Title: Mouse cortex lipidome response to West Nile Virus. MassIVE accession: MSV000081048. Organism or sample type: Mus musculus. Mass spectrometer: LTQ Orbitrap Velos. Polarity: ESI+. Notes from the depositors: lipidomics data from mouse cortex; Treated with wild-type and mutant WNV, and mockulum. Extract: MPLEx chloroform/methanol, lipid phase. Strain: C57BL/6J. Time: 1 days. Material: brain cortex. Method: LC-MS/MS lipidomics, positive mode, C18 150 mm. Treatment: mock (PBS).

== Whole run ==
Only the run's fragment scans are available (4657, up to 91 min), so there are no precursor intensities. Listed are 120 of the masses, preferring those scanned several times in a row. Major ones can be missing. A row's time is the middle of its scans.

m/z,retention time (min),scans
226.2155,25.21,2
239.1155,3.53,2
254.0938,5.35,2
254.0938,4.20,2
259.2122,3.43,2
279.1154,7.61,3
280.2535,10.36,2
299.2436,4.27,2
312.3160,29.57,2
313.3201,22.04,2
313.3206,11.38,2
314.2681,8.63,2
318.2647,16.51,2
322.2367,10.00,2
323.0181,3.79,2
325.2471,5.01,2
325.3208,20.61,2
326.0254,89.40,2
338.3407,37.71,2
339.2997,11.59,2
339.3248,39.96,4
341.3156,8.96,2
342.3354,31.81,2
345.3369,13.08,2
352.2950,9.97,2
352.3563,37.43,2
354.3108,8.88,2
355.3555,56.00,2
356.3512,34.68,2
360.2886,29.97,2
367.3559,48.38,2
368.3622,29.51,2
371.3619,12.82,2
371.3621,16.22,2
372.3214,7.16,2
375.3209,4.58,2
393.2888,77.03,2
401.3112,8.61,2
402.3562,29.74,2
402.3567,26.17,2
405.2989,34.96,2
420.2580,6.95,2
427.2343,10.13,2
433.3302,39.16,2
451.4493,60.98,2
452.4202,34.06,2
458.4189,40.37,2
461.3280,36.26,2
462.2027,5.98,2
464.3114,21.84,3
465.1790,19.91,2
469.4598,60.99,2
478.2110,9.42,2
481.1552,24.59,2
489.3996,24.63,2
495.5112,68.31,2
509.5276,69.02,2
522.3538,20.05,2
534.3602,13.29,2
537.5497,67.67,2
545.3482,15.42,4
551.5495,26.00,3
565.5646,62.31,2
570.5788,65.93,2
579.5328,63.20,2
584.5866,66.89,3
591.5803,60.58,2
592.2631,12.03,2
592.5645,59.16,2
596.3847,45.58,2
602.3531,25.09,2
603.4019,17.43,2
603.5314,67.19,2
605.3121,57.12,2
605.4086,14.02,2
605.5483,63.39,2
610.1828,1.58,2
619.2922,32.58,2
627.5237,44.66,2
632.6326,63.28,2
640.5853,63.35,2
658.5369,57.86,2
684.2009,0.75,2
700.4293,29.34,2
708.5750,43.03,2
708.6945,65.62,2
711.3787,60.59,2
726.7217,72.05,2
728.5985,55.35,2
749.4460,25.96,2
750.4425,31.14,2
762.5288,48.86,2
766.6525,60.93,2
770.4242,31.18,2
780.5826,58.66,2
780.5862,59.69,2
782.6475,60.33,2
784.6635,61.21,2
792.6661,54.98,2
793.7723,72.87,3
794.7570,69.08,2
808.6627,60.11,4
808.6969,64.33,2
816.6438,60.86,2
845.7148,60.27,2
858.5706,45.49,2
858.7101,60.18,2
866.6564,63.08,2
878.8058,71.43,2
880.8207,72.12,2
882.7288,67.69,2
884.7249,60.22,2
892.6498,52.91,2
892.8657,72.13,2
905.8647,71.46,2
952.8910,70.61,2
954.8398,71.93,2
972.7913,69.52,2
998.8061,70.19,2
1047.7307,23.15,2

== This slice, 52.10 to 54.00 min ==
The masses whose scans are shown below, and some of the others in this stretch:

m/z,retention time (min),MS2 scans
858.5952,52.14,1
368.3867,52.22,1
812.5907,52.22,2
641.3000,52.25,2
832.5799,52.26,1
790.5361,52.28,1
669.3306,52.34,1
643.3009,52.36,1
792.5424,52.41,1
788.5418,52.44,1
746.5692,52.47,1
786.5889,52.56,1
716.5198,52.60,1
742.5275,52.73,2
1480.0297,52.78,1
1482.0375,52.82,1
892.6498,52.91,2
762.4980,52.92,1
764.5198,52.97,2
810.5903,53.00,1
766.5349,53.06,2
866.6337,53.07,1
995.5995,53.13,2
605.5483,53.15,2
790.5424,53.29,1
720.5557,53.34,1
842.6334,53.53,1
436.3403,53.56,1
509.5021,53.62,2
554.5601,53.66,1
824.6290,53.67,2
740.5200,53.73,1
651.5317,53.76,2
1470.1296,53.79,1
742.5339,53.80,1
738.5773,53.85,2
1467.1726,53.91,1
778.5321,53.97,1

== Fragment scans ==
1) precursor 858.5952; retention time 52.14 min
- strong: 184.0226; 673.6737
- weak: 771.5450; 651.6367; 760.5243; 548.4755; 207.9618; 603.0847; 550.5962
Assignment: Best ion formula, uncertain: C50H85NO8P+. This scan alone may not settle the call.

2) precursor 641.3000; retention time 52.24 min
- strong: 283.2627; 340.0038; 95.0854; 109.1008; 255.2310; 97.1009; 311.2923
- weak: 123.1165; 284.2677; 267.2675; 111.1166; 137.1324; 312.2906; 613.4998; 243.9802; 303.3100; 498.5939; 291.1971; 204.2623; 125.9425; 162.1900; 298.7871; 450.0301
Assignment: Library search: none. Formula: undetermined. Small ions: 137.1324 C10H17+, 123.1165 C9H15+, 111.1166 C8H15+, 109.1008 C8H13+, 97.1009 C7H13+, 95.0854 C7H11+.

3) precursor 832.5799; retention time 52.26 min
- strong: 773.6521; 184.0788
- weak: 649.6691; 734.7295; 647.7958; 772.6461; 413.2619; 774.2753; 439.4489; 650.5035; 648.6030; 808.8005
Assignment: Best ion formula, uncertain: C48H83NO8P+. This scan alone may not settle the call. Some main peaks are unassigned, so the spectrum may be mixed.

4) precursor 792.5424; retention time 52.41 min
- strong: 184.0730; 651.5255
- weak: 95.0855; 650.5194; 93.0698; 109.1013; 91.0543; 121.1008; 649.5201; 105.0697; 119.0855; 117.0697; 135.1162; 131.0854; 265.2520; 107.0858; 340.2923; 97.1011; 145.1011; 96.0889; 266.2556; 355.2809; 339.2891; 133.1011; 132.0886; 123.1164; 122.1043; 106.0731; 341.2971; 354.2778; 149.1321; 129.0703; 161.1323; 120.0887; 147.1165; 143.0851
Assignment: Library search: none. Formula: undetermined. Neutral losses: C2H8NO4P to 651.5255. Small ions: 135.1162 C10H15+, 131.0854 C10H11+, 121.1008 C9H13+, 119.0855 C9H11+, 117.0697 C9H9+, 109.1013 C8H13+, 107.0858 C8H11+, 105.0697 C8H9+, 95.0855 C7H11+, 93.0698 C7H9+, 91.0543 C7H7+.

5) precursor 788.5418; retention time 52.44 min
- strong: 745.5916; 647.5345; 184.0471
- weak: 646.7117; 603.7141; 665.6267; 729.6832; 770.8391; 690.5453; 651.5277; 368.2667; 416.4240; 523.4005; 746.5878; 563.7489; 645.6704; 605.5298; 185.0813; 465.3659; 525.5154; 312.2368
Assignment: Composition C42H79NO10P+; not identified further. This scan alone may not settle the call. Some main peaks are unassigned, so the spectrum may be mixed.

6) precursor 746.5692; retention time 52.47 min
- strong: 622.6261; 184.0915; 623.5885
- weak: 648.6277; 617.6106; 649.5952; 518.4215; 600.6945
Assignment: Best ion formula, uncertain: C41H81NO8P+. This scan alone may not settle the call. Some main peaks are unassigned, so the spectrum may be mixed.

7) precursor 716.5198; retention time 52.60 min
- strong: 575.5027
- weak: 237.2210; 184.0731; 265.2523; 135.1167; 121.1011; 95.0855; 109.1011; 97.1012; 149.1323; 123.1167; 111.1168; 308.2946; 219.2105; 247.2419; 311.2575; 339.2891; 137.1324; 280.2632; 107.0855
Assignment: Composition C39H75NO8P+; not identified further. (p = 1.00). Class: Glycerophospholipids.
Assigned peaks: m/z 95.0855 C7H11+; m/z 97.1012 C7H13+; m/z 109.1011 C8H13+; m/z 121.1011 C9H13+; m/z 123.1167 C9H15+; m/z 135.1167 C10H15+; m/z 149.1323 C11H17+; m/z 184.0731 C5H15NO4P+; m/z 237.2210 C16H29O+; m/z 265.2523 C18H33O+; m/z 575.5027 C37H67O4+

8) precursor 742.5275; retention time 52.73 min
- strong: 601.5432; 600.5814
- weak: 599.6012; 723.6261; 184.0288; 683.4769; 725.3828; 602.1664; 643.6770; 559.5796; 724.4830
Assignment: Best ion formula, uncertain: C41H75NO8P+. The selected precursor is its M+2 isotope peak. (p = 0.61)

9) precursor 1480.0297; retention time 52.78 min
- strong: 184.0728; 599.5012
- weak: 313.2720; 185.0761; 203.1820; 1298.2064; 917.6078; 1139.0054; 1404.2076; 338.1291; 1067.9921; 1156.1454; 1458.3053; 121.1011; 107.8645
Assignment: Probably PE 36:4, C41H74NO8P, as [2M+H]+. This ion alone may not settle the call. (p = 0.87).
Assigned peaks: m/z 184.0728 C5H15NO4P+; m/z 313.2720 C19H37O3+

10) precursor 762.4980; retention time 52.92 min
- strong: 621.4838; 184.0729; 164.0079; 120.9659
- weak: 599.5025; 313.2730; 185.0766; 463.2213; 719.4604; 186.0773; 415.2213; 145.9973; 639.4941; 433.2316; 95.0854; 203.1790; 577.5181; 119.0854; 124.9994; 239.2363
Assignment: Composition C41H74NNaO8P+; not identified further. (p = 0.94). Class: Glycerophospholipids.
Assigned peaks: m/z 164.0079 C2H8NNaO4P+; m/z 313.2730 C19H37O3+; m/z 415.2213 C19H37NaO6P+; m/z 463.2213 C23H37NaO6P+; m/z 621.4838 C39H66NaO4+; m/z 719.4604 C39H69NaO8P+

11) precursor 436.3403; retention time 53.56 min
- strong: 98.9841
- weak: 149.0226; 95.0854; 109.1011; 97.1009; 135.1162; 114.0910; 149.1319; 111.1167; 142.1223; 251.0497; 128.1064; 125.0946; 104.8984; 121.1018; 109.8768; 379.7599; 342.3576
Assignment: Best ion formula, uncertain: C26H46NO4+. This scan alone may not settle the call.

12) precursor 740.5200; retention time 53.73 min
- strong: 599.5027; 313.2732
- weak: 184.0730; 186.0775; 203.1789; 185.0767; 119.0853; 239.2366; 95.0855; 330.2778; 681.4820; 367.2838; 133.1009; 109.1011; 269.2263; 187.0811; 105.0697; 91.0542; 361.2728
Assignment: Composition C41H75NO8P+; not identified further. (p = 1.00). Class: Glycerophospholipids.
Assigned peaks: m/z 95.0855 C7H11+; m/z 119.0853 C9H11+; m/z 184.0730 C5H15NO4P+; m/z 203.1789 C15H23+; m/z 239.2366 C16H31O+; m/z 313.2732 C19H37O3+; m/z 599.5027 C39H67O4+

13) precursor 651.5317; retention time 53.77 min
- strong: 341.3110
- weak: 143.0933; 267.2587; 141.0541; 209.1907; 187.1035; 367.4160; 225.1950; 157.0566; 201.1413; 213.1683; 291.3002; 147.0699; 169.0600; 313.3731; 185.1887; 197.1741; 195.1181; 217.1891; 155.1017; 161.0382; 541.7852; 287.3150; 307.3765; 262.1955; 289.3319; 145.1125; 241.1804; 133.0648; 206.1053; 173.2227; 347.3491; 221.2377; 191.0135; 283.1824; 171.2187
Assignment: Composition C43H71O4+; not identified further. This scan alone may not settle the call. Some main peaks are unassigned, so the spectrum may be mixed.

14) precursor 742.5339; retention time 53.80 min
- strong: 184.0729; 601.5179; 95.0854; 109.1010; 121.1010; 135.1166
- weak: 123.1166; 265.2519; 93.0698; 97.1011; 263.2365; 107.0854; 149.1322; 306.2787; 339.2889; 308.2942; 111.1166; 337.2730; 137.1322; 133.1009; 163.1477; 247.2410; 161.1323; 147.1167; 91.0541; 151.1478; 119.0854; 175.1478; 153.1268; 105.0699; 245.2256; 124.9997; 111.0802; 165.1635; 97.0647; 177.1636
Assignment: Composition C41H77NO8P+; not identified further. (p = 1.00). Class: Glycerophospholipids.
Assigned peaks: m/z 91.0541 C7H7+; m/z 93.0698 C7H9+; m/z 95.0854 C7H11+; m/z 97.1011 C7H13+; m/z 105.0699 C8H9+; m/z 107.0854 C8H11+; m/z 109.1010 C8H13+; m/z 111.0802 C7H11O+; m/z 111.1166 C8H15+; m/z 119.0854 C9H11+; m/z 121.1010 C9H13+; m/z 123.1166 C9H15+; m/z 124.9997 C2H6O4P+; m/z 133.1009 C10H13+; m/z 135.1166 C10H15+; m/z 137.1322 C10H17+; m/z 147.1167 C11H15+; m/z 149.1322 C11H17+; m/z 151.1478 C11H19+; m/z 153.1268 C10H17O+; m/z 161.1323 C12H17+; m/z 163.1477 C12H19+; m/z 175.1478 C13H19+; m/z 184.0729 C5H15NO4P+; m/z 245.2256 C18H29+; m/z 247.2410 C18H31+; m/z 263.2365 C18H31O+; m/z 265.2519 C18H33O+; m/z 306.2787 C20H36NO+; m/z 308.2942 C20H38NO+; m/z 337.2730 C21H37O3+; m/z 339.2889 C21H39O3+; m/z 601.5179 C39H69O4+

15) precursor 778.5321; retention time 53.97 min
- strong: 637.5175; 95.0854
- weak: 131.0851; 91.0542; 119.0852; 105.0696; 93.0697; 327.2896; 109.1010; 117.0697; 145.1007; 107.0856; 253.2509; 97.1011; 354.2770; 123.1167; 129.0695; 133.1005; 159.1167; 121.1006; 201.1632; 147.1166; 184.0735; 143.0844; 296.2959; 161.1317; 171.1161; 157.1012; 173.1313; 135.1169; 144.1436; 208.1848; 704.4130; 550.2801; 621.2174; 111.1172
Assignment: Composition C44H77NO8P+; not identified further. (p = 0.97). Class: Glycerophospholipids.
Assigned peaks: m/z 91.0542 C7H7+; m/z 93.0697 C7H9+; m/z 95.0854 C7H11+; m/z 97.1011 C7H13+; m/z 105.0696 C8H9+; m/z 107.0856 C8H11+; m/z 109.1010 C8H13+; m/z 117.0697 C9H9+; m/z 119.0852 C9H11+; m/z 121.1006 C9H13+; m/z 123.1167 C9H15+; m/z 129.0695 C10H9+; m/z 131.0851 C10H11+; m/z 133.1005 C10H13+; m/z 135.1169 C10H15+; m/z 143.0844 C11H11+; m/z 145.1007 C11H13+; m/z 147.1166 C11H15+; m/z 157.1012 C12H13+; m/z 159.1167 C12H15+; m/z 161.1317 C12H17+; m/z 171.1161 C13H15+; m/z 173.1313 C13H17+; m/z 184.0735 C5H15NO4P+; m/z 201.1632 C15H21+; m/z 327.2896 C20H39O3+; m/z 354.2770 C17H41NO4P+; m/z 637.5175 C42H69O4+

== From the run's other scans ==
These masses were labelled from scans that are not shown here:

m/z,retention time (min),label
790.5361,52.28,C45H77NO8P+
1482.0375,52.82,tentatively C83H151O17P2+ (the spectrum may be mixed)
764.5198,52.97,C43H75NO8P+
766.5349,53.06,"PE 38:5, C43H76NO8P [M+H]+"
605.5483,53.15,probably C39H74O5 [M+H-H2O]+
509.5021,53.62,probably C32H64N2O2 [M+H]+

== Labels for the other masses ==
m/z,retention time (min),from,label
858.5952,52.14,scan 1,tentatively C50H85NO8P+
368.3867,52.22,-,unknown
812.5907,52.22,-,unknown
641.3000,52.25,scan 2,unknown
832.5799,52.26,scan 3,tentatively C48H83NO8P+ (the spectrum may be mixed)
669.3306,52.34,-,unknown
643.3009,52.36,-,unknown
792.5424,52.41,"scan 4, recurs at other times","unknown (perhaps background, or a peak's tail)"
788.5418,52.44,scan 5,probably C42H79NO10P+ (the spectrum may be mixed)
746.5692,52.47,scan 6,tentatively C41H81NO8P+ (the spectrum may be mixed)
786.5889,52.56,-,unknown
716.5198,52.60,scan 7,C39H75NO8P+
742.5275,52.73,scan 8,perhaps an isotope peak of C41H75NO8P+
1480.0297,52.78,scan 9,"likely PE 36:4, C41H74NO8P [2M+H]+"
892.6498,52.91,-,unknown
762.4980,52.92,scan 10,C41H74NNaO8P+
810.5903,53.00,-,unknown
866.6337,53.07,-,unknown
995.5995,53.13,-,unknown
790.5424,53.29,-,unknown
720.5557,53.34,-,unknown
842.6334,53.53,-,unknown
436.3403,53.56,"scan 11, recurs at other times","tentatively C26H46NO4+ (perhaps background, or a peak's tail)"
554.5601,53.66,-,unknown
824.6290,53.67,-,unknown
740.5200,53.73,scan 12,C41H75NO8P+
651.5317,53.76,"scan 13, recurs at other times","probably C43H71O4+ (the spectrum may be mixed) (perhaps background, or a peak's tail)"
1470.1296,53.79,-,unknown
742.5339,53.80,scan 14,C41H77NO8P+
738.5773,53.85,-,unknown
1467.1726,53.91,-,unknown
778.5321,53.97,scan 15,C44H77NO8P+